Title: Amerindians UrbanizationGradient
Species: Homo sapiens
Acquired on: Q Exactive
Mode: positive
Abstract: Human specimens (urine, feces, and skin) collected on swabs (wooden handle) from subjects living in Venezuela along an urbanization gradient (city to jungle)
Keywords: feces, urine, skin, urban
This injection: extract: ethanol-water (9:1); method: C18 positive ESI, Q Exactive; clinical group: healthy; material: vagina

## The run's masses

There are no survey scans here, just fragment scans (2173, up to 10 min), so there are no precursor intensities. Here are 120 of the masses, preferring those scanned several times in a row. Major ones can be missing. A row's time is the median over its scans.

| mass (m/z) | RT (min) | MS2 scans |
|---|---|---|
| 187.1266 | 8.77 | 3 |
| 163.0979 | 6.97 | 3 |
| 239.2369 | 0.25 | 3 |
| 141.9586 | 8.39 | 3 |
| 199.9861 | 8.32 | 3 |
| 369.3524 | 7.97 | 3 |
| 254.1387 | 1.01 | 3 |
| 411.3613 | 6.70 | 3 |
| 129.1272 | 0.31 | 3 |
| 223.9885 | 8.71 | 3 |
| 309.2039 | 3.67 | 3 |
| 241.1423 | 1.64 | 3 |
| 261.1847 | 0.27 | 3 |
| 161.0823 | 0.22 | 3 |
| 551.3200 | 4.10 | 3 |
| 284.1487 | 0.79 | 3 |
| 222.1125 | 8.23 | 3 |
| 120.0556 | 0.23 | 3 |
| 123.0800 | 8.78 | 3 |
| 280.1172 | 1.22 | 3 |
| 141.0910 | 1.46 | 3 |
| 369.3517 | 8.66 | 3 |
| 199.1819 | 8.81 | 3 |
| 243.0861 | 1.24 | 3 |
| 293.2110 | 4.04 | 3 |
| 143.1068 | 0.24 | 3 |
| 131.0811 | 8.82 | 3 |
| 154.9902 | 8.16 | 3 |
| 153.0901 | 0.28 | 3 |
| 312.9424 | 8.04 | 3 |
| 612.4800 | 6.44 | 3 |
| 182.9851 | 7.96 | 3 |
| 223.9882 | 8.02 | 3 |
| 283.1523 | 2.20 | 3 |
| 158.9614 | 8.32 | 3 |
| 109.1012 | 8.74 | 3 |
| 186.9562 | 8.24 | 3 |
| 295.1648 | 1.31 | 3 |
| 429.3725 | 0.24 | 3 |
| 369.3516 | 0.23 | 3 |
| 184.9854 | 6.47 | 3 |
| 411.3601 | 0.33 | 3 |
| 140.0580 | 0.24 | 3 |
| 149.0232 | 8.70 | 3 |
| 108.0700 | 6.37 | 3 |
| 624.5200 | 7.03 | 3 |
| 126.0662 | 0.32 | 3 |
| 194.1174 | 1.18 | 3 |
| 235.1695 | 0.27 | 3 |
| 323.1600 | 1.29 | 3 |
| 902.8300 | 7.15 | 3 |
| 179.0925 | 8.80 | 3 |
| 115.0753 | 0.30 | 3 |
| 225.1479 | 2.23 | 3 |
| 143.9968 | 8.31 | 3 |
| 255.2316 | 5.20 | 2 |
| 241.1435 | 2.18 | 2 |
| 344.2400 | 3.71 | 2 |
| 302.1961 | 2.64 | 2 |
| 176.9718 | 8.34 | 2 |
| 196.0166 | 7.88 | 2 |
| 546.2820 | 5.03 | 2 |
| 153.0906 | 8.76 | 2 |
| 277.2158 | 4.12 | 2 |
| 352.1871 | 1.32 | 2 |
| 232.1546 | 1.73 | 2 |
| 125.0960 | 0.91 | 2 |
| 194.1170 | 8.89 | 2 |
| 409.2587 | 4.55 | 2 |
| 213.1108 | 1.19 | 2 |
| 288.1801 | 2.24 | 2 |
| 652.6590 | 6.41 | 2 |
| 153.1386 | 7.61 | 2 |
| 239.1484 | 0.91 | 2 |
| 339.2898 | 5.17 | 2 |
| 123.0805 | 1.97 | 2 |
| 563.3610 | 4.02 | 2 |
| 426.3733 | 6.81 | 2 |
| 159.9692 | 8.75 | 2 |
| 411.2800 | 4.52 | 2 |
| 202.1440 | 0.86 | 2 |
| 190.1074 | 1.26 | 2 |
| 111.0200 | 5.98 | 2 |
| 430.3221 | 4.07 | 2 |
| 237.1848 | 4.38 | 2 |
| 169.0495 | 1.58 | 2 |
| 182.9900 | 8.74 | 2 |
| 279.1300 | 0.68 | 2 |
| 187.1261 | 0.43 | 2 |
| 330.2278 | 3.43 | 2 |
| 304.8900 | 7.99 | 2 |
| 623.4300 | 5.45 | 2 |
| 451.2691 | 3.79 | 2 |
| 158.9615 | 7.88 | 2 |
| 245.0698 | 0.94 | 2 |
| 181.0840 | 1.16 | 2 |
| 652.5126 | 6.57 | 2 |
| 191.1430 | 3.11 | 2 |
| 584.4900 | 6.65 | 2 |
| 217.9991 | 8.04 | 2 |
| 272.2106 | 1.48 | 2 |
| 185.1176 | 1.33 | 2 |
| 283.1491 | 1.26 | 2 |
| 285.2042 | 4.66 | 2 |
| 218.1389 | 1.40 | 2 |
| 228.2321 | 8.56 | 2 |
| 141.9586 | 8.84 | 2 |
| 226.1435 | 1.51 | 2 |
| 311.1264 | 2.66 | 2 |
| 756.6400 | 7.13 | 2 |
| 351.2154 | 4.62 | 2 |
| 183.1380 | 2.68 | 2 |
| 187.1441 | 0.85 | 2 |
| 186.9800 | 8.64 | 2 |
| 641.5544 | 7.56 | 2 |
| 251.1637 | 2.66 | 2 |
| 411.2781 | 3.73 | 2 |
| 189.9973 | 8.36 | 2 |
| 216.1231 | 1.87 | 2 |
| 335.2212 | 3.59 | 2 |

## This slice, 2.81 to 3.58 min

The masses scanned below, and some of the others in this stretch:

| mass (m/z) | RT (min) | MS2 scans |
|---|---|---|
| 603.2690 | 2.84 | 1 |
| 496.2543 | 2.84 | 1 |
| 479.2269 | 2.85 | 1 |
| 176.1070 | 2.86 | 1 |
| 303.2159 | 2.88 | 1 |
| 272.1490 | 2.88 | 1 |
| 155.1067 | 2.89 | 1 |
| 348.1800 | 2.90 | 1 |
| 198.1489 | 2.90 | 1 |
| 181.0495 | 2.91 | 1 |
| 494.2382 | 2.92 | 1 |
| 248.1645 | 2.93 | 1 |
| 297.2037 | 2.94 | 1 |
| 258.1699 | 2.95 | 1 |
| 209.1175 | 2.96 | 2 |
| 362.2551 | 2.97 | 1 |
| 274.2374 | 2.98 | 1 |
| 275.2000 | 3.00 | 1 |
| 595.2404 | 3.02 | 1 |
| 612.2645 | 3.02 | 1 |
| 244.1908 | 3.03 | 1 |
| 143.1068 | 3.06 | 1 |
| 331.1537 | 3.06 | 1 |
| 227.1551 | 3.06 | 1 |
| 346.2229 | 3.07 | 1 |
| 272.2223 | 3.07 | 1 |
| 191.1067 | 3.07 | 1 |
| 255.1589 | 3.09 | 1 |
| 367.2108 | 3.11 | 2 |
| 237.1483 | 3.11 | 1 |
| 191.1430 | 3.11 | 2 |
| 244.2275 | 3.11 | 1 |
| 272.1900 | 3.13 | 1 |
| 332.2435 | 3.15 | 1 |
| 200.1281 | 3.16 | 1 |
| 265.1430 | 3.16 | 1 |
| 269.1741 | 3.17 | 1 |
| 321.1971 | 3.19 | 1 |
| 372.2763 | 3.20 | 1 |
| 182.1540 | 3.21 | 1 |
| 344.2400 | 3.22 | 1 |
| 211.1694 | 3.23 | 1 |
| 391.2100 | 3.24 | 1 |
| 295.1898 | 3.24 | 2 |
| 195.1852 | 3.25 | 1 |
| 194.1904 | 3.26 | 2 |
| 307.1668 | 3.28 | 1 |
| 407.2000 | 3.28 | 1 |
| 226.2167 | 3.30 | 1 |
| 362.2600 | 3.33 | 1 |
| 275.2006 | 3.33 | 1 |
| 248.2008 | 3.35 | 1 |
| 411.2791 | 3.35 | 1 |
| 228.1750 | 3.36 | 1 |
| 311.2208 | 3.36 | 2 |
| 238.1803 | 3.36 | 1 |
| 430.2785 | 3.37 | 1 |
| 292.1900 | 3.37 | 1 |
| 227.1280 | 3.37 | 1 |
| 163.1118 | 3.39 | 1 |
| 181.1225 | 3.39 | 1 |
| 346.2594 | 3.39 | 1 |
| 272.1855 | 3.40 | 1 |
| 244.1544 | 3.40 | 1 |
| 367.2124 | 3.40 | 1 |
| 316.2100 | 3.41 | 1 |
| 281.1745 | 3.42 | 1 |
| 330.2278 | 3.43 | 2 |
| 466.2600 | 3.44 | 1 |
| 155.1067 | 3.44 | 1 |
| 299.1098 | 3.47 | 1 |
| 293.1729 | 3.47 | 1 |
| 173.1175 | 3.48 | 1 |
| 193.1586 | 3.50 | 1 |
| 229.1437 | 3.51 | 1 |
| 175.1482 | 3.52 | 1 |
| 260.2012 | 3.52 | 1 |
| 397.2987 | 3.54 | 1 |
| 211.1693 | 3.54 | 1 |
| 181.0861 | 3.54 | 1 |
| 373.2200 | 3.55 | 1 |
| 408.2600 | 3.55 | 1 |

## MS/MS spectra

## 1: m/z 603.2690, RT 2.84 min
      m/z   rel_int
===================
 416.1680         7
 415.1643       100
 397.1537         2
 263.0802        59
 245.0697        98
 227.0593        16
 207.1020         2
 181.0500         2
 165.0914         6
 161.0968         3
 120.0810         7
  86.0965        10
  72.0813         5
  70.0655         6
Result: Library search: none. No confident formula. Fragments with one fitting formula: 120.0810 C8H10N+, 86.0965 C5H12N+, 72.0813 C4H10N+, 70.0655 C4H8N+.

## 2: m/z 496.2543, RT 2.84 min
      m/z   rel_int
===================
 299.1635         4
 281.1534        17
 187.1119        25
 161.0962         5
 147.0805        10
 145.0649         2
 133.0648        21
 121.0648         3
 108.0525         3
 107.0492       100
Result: Tentatively OCC1OC(OC(CCc2ccc(O)cc2)CC(O)CCc2ccc(O)cc2)C(O)C(O)C1O or a related isomer (C25H34O9, [M+NH4]+). Confidence 0.52.
Assigned peaks: 107.0492 C7H7O+ | 133.0648 C9H9O+ | 147.0805 C10H11O+ | 161.0962 C11H13O+ | 187.1119 C13H15O+

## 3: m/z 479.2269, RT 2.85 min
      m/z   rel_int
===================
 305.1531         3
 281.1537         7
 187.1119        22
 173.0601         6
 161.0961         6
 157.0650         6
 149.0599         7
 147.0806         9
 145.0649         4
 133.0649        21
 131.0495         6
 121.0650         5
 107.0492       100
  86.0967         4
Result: Comes out with scan 2, and together they fit one molecule, C25H34O9, as [M+NH4]+ there and [M+H]+ here. Tentatively OCC1OC(OC(CCc2ccc(O)cc2)CC(O)CCc2ccc(O)cc2)C(O)C(O)C1O or a related isomer (C25H34O9, [M+H]+). Confidence 0.51.
Assigned peaks: 107.0492 C7H7O+ | 121.0650 C8H9O+ | 131.0495 C9H7O+ | 133.0649 C9H9O+ | 147.0806 C10H11O+ | 149.0599 C9H9O2+ | 157.0650 C11H9O+ | 161.0961 C11H13O+ | 173.0601 C11H9O2+ | 187.1119 C13H15O+ | 281.1537 C19H21O2+
Chance of each structure for C25H34O9 [M+H]+: OCC1OC(OC(CCc2ccc(O)cc2)CC(O)CCc2ccc(O)cc2)C(O)C(O)C1O (0.19) | other (0.81)

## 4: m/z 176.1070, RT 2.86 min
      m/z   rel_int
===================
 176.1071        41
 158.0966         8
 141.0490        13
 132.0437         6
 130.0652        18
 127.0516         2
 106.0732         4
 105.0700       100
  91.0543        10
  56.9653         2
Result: The ion is C11H14NO+. Confidence 1.00.
Assigned peaks: 91.0543 C7H7+ loss of C4H7NO | 105.0700 C8H9+ loss of C3H5NO | 130.0652 C9H8N+ loss of C2H6O | 132.0437 C8H6NO+ loss of C3H8 | 158.0966 C11H12N+ loss of H2O | 176.1071 C11H14NO+ precursor

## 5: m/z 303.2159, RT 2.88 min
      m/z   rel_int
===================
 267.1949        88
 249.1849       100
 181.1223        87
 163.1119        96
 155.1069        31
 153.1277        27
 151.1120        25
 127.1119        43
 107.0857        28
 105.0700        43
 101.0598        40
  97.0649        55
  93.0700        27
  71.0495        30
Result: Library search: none. No confident formula. Mass differences fit 2 H2O to 267.1949, 3 H2O to 249.1849. Fragments with one fitting formula: 107.0857 C8H11+, 105.0700 C8H9+, 93.0700 C7H9+, 71.0495 C4H7O+.

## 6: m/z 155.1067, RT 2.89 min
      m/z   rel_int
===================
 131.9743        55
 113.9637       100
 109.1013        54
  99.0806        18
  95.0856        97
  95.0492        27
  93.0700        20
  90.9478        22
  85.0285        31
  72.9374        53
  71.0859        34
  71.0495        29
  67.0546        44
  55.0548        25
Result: C9H15O2+; most likely C9H14O2 as [M+H]+. No structure assigned. Confidence 0.81.
Assigned peaks: 55.0548 C4H7+ | 67.0546 C5H7+ loss of C4H8O2 | 71.0495 C4H7O+ loss of C5H8O | 71.0859 C5H11+ loss of C4H4O2 | 85.0285 C4H5O2+ loss of C5H10 | 93.0700 C7H9+ loss of C2H6O2 | 95.0492 C6H7O+ loss of C3H8O | 95.0856 C7H11+ loss of C2H4O2 | 99.0806 C6H11O+ loss of C3H4O | 109.1013 C8H13+ loss of CH2O2
Chance of each structure for C9H14O2 [M+H]+: 4-Oxo-2-nonenal, CCCCCC(=O)C=CC=O (0.08) | 5-pentyl-3H-furan-2-one, CCCCCC1=CCC(=O)O1 (0.08) | 2-propan-2-ylcyclohexane-1,4-dione, CC(C)C1CC(=O)CCC1=O (0.03) | other (0.81)

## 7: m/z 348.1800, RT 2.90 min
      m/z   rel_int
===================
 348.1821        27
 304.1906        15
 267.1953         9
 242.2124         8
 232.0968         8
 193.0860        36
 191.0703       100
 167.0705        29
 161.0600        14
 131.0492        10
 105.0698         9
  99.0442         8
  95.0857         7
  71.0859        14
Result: Best ion formula, uncertain: C19H26NO5+. Confidence 0.57.
Assigned peaks: 71.0859 C5H11+ | 95.0857 C7H11+ | 99.0442 C5H7O2+ | 105.0698 C8H9+ | 131.0492 C9H7O+ | 161.0600 C10H9O2+ | 167.0705 C9H11O3+ | 191.0703 C11H11O3+ | 193.0860 C11H13O3+ | 232.0968 C13H14NO3+ | 304.1906 C18H26NO3+ loss of CO2 | 348.1821 C19H26NO5+ precursor

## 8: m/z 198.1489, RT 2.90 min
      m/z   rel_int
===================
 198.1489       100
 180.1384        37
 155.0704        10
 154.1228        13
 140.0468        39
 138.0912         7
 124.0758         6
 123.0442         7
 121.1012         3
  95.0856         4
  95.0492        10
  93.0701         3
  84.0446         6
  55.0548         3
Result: The ion is C11H20NO2+. Confidence 0.93.
Assigned peaks: 55.0548 C4H7+ | 84.0446 C4H6NO+ | 93.0701 C7H9+ | 95.0492 C6H7O+ | 95.0856 C7H11+ | 124.0758 C7H10NO+ loss of C4H10O | 138.0912 C8H12NO+ loss of C3H8O | 154.1228 C9H16NO+ loss of C2H4O | 180.1384 C11H18NO+ loss of H2O | 198.1489 C11H20NO2+ precursor

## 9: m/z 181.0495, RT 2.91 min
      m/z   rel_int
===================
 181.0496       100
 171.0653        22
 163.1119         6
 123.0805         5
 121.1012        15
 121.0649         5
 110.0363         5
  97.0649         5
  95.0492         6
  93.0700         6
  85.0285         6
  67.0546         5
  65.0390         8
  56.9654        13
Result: The ion is C9H9O4+. A better scan would help confirm this.

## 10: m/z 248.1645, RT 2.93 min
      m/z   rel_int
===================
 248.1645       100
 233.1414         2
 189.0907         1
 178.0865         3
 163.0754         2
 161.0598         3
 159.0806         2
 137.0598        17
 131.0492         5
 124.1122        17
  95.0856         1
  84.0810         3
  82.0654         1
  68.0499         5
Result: C15H22NO2+; most likely C15H21NO2 as [M+H]+. No structure assigned. Confidence 0.78.
Assigned peaks: 68.0499 C4H6N+ | 82.0654 C5H8N+ | 84.0810 C5H10N+ | 95.0856 C7H11+ | 124.1122 C8H14N+ | 131.0492 C9H7O+ | 137.0598 C8H9O2+ | 159.0806 C11H11O+ loss of C4H11NO | 161.0598 C10H9O2+ loss of C5H13N | 163.0754 C10H11O2+ loss of C5H11N | 178.0865 C10H12NO2+ loss of C5H10 | 189.0907 C12H13O2+ loss of C3H9N | 233.1414 C14H19NO2+• | 248.1645 C15H22NO2+ precursor

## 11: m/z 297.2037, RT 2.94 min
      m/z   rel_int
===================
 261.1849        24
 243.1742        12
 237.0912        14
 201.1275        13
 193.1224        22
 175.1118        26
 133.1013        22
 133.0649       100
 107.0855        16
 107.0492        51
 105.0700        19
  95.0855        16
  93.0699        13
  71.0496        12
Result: Best ion formula, uncertain: C17H29O4+. Confidence 0.75.
Assigned peaks: 71.0496 C4H7O+ | 93.0699 C7H9+ | 95.0855 C7H11+ | 105.0700 C8H9+ | 107.0492 C7H7O+ | 107.0855 C8H11+ | 133.0649 C9H9O+ | 193.1224 C12H17O2+ | 201.1275 C14H17O+ | 243.1742 C17H23O+ loss of 3 H2O | 261.1849 C17H25O2+ loss of 2 H2O

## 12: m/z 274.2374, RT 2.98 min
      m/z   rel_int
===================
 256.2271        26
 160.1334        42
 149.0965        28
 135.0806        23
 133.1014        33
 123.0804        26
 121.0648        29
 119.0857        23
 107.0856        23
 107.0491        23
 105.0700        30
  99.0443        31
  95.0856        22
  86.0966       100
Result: Best ion formula, uncertain: C15H32NO3+. Another ion of the same compound would help confirm this. Confidence 0.80.
Assigned peaks: 86.0966 C5H12N+ | 95.0856 C7H11+ | 99.0443 C5H7O2+ | 105.0700 C8H9+ | 107.0491 C7H7O+ | 107.0856 C8H11+ | 119.0857 C9H11+ | 121.0648 C8H9O+ | 123.0804 C8H11O+ | 135.0806 C9H11O+ | 149.0965 C10H13O+ | 160.1334 C8H18NO2+ | 256.2271 C15H30NO2+ loss of H2O

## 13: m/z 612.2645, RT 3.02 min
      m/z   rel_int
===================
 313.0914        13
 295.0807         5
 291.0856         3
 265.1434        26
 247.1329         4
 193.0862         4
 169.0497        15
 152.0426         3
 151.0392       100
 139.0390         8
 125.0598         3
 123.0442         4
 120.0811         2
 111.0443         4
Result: C29H42NO13+; most likely C29H38O13 as [M+NH4]+. No structure assigned. Confidence 0.96.
Assigned peaks: 111.0443 C6H7O2+ | 139.0390 C7H7O3+ | 151.0392 C8H7O3+ | 169.0497 C8H9O4+ | 247.1329 C15H19O3+ | 265.1434 C15H21O4+ | 295.0807 C14H15O7+ | 313.0914 C14H17O8+
Chance of each structure for C29H38O13 [M+NH4]+: COc1cc(C(=O)OCC2OC(OC3CC4(C)COC(C)(C3)C4(O)C=CC(C)=CC(=O)O)C(O)C(O)C2O)ccc1O (0.44) | other (0.56)

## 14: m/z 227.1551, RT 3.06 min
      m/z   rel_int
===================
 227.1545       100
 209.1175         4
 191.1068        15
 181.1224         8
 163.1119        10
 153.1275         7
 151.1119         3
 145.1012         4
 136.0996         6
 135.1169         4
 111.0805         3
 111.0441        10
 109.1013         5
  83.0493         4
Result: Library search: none. No confident formula. Fragments with one fitting formula: 145.1012 C11H13+, 135.1169 C10H15+, 109.1013 C8H13+.

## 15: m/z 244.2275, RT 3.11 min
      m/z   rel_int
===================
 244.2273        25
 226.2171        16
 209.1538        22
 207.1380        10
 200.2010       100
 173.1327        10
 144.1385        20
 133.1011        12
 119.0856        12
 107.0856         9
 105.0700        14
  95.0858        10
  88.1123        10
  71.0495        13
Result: Best ion formula, uncertain: C14H30NO2+. Confidence 0.88.
Assigned peaks: 71.0495 C4H7O+ | 88.1123 C5H14N+ | 95.0858 C7H11+ | 105.0700 C8H9+ | 107.0856 C8H11+ | 119.0856 C9H11+ | 144.1385 C8H18NO+ | 200.2010 C12H26NO+ loss of C2H4O | 226.2171 C14H28NO+ loss of H2O | 244.2273 C14H30NO2+ precursor

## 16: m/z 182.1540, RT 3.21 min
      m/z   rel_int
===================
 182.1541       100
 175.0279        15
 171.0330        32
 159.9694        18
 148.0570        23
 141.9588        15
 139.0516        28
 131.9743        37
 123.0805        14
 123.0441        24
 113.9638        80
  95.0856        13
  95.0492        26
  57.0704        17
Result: Best ion formula, uncertain: C11H20NO+. Much of the strong signal is not assigned to this ion.

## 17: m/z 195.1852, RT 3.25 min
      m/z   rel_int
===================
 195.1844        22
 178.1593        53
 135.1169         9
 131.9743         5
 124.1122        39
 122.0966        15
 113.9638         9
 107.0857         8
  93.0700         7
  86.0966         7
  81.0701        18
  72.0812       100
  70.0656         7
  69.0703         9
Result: The ion is C12H23N2+. Confidence 1.00.
Assigned peaks: 69.0703 C5H9+ | 70.0656 C4H8N+ | 72.0812 C4H10N+ | 81.0701 C6H9+ | 86.0966 C5H12N+ | 93.0700 C7H9+ | 107.0857 C8H11+ loss of C4H12N2 | 122.0966 C8H12N+ loss of C4H11N | 124.1122 C8H14N+ loss of C4H9N | 135.1169 C10H15+ loss of C2H8N2 | 178.1593 C12H20N+ loss of NH3 | 195.1844 C12H23N2+ precursor

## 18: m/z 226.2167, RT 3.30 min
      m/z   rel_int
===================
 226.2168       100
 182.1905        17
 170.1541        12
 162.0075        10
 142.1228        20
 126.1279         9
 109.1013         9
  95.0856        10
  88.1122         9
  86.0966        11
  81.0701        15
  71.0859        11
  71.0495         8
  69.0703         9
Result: C14H28NO+; most likely C14H27NO as [M+H]+. No structure assigned. Confidence 0.80.
Assigned peaks: 69.0703 C5H9+ | 71.0495 C4H7O+ | 71.0859 C5H11+ | 81.0701 C6H9+ | 86.0966 C5H12N+ | 88.1122 C5H14N+ | 95.0856 C7H11+ | 109.1013 C8H13+ | 126.1279 C8H16N+ | 142.1228 C8H16NO+ loss of C6H12 | 170.1541 C10H20NO+ loss of C4H8 | 182.1905 C12H24N+ loss of C2H4O | 226.2168 C14H28NO+ precursor

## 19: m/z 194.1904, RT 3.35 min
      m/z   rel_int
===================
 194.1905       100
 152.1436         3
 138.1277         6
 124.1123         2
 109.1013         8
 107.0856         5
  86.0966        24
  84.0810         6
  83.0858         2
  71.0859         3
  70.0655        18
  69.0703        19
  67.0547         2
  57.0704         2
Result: The ion is C13H24N+. Confidence 0.98.
Assigned peaks: 57.0704 C4H9+ | 67.0547 C5H7+ | 69.0703 C5H9+ | 70.0655 C4H8N+ | 71.0859 C5H11+ | 83.0858 C6H11+ | 84.0810 C5H10N+ | 86.0966 C5H12N+ | 107.0856 C8H11+ loss of C5H13N | 109.1013 C8H13+ loss of C5H11N | 124.1123 C8H14N+ loss of C5H10 | 138.1277 C9H16N+ loss of C4H8 | 152.1436 C10H18N+ loss of C3H6 | 194.1905 C13H24N+ precursor

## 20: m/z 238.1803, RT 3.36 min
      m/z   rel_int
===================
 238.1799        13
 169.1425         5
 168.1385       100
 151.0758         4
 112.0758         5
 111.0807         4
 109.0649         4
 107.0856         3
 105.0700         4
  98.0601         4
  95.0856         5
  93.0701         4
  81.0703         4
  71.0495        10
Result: The ion is C14H24NO2+. Confidence 0.98.
Assigned peaks: 71.0495 C4H7O+ | 95.0856 C7H11+ | 98.0601 C5H8NO+ | 109.0649 C7H9O+ | 112.0758 C6H10NO+ | 168.1385 C10H18NO+ loss of C4H6O | 238.1799 C14H24NO2+ precursor

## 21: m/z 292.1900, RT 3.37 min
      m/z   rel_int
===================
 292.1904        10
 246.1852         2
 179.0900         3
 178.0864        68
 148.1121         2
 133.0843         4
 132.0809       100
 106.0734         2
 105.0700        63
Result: C17H26NO3+; most likely C17H25NO3 as [M+H]+. No structure assigned. Confidence 0.99. Class: Carboxylic acids and derivatives.
Assigned peaks: 105.0700 C8H9+ | 132.0809 C9H10N+ | 178.0864 C10H12NO2+ | 292.1904 C17H26NO3+ precursor
Chance of each structure for C17H25NO3 [M+H]+: CCCCCC(=O)CC(NCCc1ccccc1)C(=O)O (in silico) (0.21) | other (0.79)

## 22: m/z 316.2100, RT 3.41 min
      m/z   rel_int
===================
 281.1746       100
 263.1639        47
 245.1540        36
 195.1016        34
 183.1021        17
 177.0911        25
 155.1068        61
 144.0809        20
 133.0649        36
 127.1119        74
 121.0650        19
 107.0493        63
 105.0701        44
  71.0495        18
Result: C16H30NO5+; most likely C16H26O5 as [M+NH4]+. No structure assigned. Confidence 0.99.
Assigned peaks: 71.0495 C4H7O+ | 105.0701 C8H9+ | 107.0493 C7H7O+ | 121.0650 C8H9O+ | 127.1119 C8H15O+ | 133.0649 C9H9O+ | 155.1068 C9H15O2+ | 183.1021 C10H15O3+ | 245.1540 C16H21O2+ | 263.1639 C16H23O3+ loss of 2 H2O + NH3 | 281.1746 C16H25O4+ loss of H2O + NH3

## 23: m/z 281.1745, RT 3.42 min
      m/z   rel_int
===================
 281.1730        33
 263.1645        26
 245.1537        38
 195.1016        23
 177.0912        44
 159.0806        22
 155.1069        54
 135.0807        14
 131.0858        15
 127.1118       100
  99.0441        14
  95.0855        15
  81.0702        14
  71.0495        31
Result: Appears at about the same time as scan 22, and the two masses fit one molecule, C16H26O5, as [M+NH4]+ there and [M+H-H2O]+ here. That would make the ion C16H25O4+.
Assigned peaks: 71.0495 C4H7O+ | 81.0702 C6H9+ | 95.0855 C7H11+ | 99.0441 C5H7O2+ | 127.1118 C8H15O+ | 131.0858 C10H11+ | 135.0807 C9H11O+ | 155.1069 C9H15O2+ | 177.0912 C11H13O2+ | 195.1016 C11H15O3+ loss of C5H10O | 245.1537 C16H21O2+ loss of 2 H2O | 263.1645 C16H23O3+ loss of H2O | 281.1730 C16H25O4+ precursor

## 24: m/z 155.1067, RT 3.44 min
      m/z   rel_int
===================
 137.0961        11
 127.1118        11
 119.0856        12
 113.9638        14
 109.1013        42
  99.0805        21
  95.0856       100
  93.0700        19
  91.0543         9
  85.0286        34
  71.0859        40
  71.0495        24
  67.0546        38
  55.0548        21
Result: The ion is C9H15O2+. Confidence 1.00.
Assigned peaks: 55.0548 C4H7+ | 67.0546 C5H7+ loss of C4H8O2 | 71.0495 C4H7O+ loss of C5H8O | 71.0859 C5H11+ loss of C4H4O2 | 85.0286 C4H5O2+ loss of C5H10 | 91.0543 C7H7+ | 93.0700 C7H9+ loss of C2H6O2 | 95.0856 C7H11+ loss of C2H4O2 | 99.0805 C6H11O+ loss of C3H4O | 109.1013 C8H13+ loss of CH2O2 | 119.0856 C9H11+ loss of 2 H2O | 127.1118 C8H15O+ loss of CO | 137.0961 C9H13O+ loss of H2O

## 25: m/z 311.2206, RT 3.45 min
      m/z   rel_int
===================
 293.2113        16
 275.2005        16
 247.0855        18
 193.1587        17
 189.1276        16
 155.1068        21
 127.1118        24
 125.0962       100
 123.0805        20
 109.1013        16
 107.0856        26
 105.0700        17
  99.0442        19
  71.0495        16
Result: The ion is C18H31O4+. Confidence 1.00.
Assigned peaks: 71.0495 C4H7O+ | 99.0442 C5H7O2+ | 105.0700 C8H9+ | 107.0856 C8H11+ | 109.1013 C8H13+ | 123.0805 C8H11O+ | 127.1118 C8H15O+ | 155.1068 C9H15O2+ | 193.1587 C13H21O+ | 275.2005 C18H27O2+ loss of 2 H2O | 293.2113 C18H29O3+ loss of H2O

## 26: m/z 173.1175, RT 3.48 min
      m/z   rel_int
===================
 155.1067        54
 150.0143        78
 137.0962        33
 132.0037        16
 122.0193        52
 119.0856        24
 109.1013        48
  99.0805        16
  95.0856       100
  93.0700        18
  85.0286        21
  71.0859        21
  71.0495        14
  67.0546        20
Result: C9H17O3+; most likely C9H16O3 as [M+H]+. No structure assigned. Confidence 0.97.
Assigned peaks: 67.0546 C5H7+ | 71.0495 C4H7O+ | 71.0859 C5H11+ | 85.0286 C4H5O2+ loss of C5H12O | 93.0700 C7H9+ | 95.0856 C7H11+ loss of C2H6O3 | 99.0805 C6H11O+ loss of C3H6O2 | 109.1013 C8H13+ loss of CH2O2 + H2O | 119.0856 C9H11+ loss of 3 H2O | 137.0962 C9H13O+ loss of 2 H2O | 155.1067 C9H15O2+ loss of H2O

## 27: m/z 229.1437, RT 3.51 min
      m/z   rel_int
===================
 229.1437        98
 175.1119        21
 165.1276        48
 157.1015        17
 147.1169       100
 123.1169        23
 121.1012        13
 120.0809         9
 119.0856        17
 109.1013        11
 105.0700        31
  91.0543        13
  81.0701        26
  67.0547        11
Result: Lipid FA 12:2;O2 (C12H20O4, [M+H]+), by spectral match. Only the carbons, unsaturation and extra oxygens of the chain are known. Belongs to fatty acid.
Assigned peaks: 67.0547 C5H7+ | 81.0701 C6H9+ | 91.0543 C7H7+ | 105.0700 C8H9+ | 109.1013 C8H13+ | 119.0856 C9H11+ | 123.1169 C9H15+ | 147.1169 C11H15+ | 157.1015 C12H13+ | 165.1276 C11H17O+ loss of CH2O2 + H2O | 175.1119 C12H15O+ loss of 3 H2O | 229.1437 C12H21O4+ precursor

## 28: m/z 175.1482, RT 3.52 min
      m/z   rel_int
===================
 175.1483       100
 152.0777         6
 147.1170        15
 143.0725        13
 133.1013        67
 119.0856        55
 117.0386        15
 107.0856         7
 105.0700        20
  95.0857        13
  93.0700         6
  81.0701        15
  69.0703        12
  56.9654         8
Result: The ion is C13H19+. Confidence 1.00.
Assigned peaks: 69.0703 C5H9+ | 81.0701 C6H9+ loss of C7H10 | 93.0700 C7H9+ loss of C6H10 | 95.0857 C7H11+ loss of C6H8 | 105.0700 C8H9+ loss of C5H10 | 107.0856 C8H11+ loss of C5H8 | 119.0856 C9H11+ loss of C4H8 | 147.1170 C11H15+ loss of C2H4 | 175.1483 C13H19+ precursor

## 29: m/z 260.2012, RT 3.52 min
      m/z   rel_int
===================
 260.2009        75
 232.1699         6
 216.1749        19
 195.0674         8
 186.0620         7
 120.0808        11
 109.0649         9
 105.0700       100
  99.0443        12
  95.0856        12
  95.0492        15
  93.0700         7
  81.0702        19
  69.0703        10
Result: The ion is C17H26NO+. Confidence 1.00.
Assigned peaks: 69.0703 C5H9+ | 81.0702 C6H9+ | 93.0700 C7H9+ | 95.0492 C6H7O+ | 95.0856 C7H11+ | 105.0700 C8H9+ | 109.0649 C7H9O+ | 120.0808 C8H10N+ | 216.1749 C15H22N+ loss of C2H4O | 232.1699 C15H22NO+ loss of C2H4 | 260.2009 C17H26NO+ precursor

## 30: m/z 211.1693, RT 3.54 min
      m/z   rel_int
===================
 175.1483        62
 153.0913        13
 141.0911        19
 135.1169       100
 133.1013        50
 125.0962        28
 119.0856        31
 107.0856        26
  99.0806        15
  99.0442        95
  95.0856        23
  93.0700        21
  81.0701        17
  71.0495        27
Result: C13H23O2+; most likely C13H22O2 as [M+H]+. No structure assigned. Confidence 0.97.
Assigned peaks: 71.0495 C4H7O+ | 81.0701 C6H9+ | 93.0700 C7H9+ | 95.0856 C7H11+ | 99.0442 C5H7O2+ | 99.0806 C6H11O+ | 107.0856 C8H11+ | 135.1169 C10H15+ loss of C3H8O2 | 141.0911 C8H13O2+ loss of C5H10 | 153.0913 C9H13O2+ loss of C4H10 | 175.1483 C13H19+ loss of 2 H2O

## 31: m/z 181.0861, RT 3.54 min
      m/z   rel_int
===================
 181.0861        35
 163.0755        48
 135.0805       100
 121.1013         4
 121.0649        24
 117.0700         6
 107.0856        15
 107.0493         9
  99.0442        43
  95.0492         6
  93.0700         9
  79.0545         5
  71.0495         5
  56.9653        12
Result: The ion is C10H13O3+. Confidence 1.00.
Assigned peaks: 71.0495 C4H7O+ | 79.0545 C6H7+ | 93.0700 C7H9+ loss of C3H4O3 | 95.0492 C6H7O+ loss of C4H6O2 | 99.0442 C5H7O2+ loss of C5H6O | 107.0493 C7H7O+ loss of C3H6O2 | 107.0856 C8H11+ loss of C2H2O3 | 117.0700 C9H9+ loss of CH2O2 + H2O | 121.0649 C8H9O+ loss of C2H4O2 | 135.0805 C9H11O+ loss of CH2O2 | 163.0755 C10H11O2+ loss of H2O | 181.0861 C10H13O3+ precursor

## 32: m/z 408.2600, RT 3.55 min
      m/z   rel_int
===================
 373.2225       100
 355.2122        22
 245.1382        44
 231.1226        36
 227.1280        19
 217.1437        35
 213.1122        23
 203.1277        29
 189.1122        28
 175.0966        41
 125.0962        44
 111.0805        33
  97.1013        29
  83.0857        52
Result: C19H38NO8+; most likely C19H34O8 as [M+NH4]+. No structure assigned. Confidence 0.99.
Assigned peaks: 83.0857 C6H11+ | 97.1013 C7H13+ | 111.0805 C7H11O+ | 175.0966 C8H15O4+ | 189.1122 C9H17O4+ | 203.1277 C10H19O4+ | 213.1122 C11H17O4+ | 217.1437 C11H21O4+ | 231.1226 C11H19O5+ | 245.1382 C12H21O5+ | 355.2122 C19H31O6+ loss of 2 H2O + NH3 | 373.2225 C19H33O7+ loss of H2O + NH3

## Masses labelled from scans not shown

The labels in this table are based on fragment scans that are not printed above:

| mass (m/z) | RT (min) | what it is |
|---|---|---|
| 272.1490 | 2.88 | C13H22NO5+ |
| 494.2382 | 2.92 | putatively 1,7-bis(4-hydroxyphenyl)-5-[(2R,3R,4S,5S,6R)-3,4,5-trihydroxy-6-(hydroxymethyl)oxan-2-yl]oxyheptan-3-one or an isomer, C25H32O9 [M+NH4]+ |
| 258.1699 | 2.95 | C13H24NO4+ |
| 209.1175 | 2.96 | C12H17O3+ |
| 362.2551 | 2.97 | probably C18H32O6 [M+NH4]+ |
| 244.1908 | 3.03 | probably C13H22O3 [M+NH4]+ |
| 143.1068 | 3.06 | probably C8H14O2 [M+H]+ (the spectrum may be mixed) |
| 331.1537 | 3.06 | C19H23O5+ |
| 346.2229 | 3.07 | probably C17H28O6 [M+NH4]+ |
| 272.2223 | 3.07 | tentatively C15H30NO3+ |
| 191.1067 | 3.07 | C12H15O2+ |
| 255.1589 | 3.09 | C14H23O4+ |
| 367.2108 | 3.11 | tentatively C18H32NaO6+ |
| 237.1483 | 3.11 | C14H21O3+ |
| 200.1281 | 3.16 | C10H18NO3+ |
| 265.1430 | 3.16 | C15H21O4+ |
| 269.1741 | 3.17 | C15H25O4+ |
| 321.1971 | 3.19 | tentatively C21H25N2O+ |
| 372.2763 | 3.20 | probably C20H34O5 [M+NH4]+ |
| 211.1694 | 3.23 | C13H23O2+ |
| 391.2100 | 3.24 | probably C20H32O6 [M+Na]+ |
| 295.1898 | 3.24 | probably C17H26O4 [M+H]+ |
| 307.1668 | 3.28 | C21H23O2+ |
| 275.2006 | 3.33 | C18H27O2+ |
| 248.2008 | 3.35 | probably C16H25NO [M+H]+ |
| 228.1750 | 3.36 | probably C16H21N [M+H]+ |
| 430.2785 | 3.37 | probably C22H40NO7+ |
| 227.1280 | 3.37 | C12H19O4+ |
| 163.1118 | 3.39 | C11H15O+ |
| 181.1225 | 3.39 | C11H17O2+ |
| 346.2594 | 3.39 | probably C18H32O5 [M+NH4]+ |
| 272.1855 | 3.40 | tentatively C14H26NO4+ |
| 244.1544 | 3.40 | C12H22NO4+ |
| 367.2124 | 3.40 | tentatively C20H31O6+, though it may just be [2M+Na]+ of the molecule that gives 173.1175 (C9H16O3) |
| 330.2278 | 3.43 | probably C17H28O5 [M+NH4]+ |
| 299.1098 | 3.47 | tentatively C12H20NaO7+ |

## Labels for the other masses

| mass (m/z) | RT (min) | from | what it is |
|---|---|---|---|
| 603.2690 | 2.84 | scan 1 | unlabelled |
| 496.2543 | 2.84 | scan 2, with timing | probably [M+NH4]+ of the molecule that gives 479.2269 (C25H34O9) |
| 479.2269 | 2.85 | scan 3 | tentatively OCC1OC(OC(CCc2ccc(O)cc2)CC(O)CCc2ccc(O)cc2)C(O)C(O)C1O or an isomer, C25H34O9 [M+H]+ |
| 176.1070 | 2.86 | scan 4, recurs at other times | C11H14NO+ (perhaps background, or a peak's tail) |
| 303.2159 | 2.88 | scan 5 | unlabelled |
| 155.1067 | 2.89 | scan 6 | probably C9H14O2 [M+H]+ |
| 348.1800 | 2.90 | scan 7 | tentatively C19H26NO5+ |
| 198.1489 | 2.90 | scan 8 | C11H20NO2+ |
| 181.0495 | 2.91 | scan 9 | probably C9H9O4+ |
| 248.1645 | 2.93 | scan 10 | probably C15H21NO2 [M+H]+ |
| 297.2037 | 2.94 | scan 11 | tentatively C17H29O4+ |
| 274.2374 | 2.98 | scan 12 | tentatively C15H32NO3+ |
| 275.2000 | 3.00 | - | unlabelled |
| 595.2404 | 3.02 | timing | probably [M+H]+ of the molecule that gives 612.2645 (C29H38O13) |
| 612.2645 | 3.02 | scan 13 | probably C29H38O13 [M+NH4]+ |
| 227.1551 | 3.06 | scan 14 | unlabelled |
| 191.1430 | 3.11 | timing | probably [M+H-2H2O]+ of the molecule that gives 244.1908 (C13H22O3) |
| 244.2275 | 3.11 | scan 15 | tentatively C14H30NO2+ |
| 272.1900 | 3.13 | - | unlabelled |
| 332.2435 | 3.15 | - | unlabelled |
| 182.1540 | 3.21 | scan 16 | tentatively C11H20NO+ (the spectrum may be mixed) |
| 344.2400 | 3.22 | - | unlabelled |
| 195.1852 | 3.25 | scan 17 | C12H23N2+ |
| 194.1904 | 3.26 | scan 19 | C13H24N+ |
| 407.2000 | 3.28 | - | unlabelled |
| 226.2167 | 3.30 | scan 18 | probably C14H27NO [M+H]+ |
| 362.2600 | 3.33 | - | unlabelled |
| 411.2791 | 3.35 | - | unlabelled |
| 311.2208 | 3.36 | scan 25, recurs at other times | C18H31O4+ (perhaps background, or a peak's tail) |
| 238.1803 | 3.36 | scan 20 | C14H24NO2+ |
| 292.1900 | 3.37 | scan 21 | probably C17H25NO3 [M+H]+ |
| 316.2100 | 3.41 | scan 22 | probably C16H26O5 [M+NH4]+ |
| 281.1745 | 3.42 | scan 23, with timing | probably [M+H-H2O]+ of the molecule that gives 316.2100 (C16H26O5) |
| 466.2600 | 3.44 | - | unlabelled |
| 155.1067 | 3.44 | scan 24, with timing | probably [M+H-H2O]+ of the molecule that gives 173.1175 (C9H16O3) |
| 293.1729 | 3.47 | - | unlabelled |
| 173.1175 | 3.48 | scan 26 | probably C9H16O3 [M+H]+ |
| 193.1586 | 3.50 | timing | probably [M+H-H2O]+ of the molecule that gives 211.1693 (C13H22O2) |
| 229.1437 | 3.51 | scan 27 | putatively FA 12:2;O2, C12H20O4 [M+H]+ |
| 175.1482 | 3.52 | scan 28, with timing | probably [M+H-2H2O]+ of the molecule that gives 211.1693 (C13H22O2) |
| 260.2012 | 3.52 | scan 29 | C17H26NO+ |
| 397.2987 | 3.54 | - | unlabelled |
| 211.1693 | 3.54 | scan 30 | probably C13H22O2 [M+H]+ |
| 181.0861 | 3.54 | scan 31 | C10H13O3+ |
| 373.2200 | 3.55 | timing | probably [M+H-H2O]+ of the molecule that gives 408.2600 (C19H34O8) |
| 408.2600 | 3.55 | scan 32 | probably C19H34O8 [M+NH4]+ |

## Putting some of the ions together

- At 2.85 min, 2 masses probably come from one molecule, tentatively OCC1OC(OC(CCc2ccc(O)cc2)CC(O)CCc2ccc(O)cc2)C(O)C(O)C1O or an isomer (C25H34O9): 479.2269 [M+H]+ and 496.2543 [M+NH4]+.
- At 3.02 min, 2 masses probably come from one molecule, C29H38O13: 612.2645 [M+NH4]+ and 595.2404 [M+H]+.
- At 3.03 min, 2 masses probably come from one molecule, C13H22O3: 244.1908 [M+NH4]+ and 191.1430 [M+H-2H2O]+.
- At 3.41 min, 2 masses probably come from one molecule, C16H26O5: 316.2100 [M+NH4]+ and 281.1745 [M+H-H2O]+.
- At 3.48 min, 2 masses probably come from one molecule, C9H16O3: 173.1175 [M+H]+ and 155.1067 [M+H-H2O]+.
- At 3.54 min, 3 masses probably come from one molecule, C13H22O2: 211.1693 [M+H]+, 193.1586 [M+H-H2O]+ and 175.1482 [M+H-2H2O]+.
- At 3.55 min, 2 masses probably come from one molecule, C19H34O8: 408.2600 [M+NH4]+ and 373.2200 [M+H-H2O]+.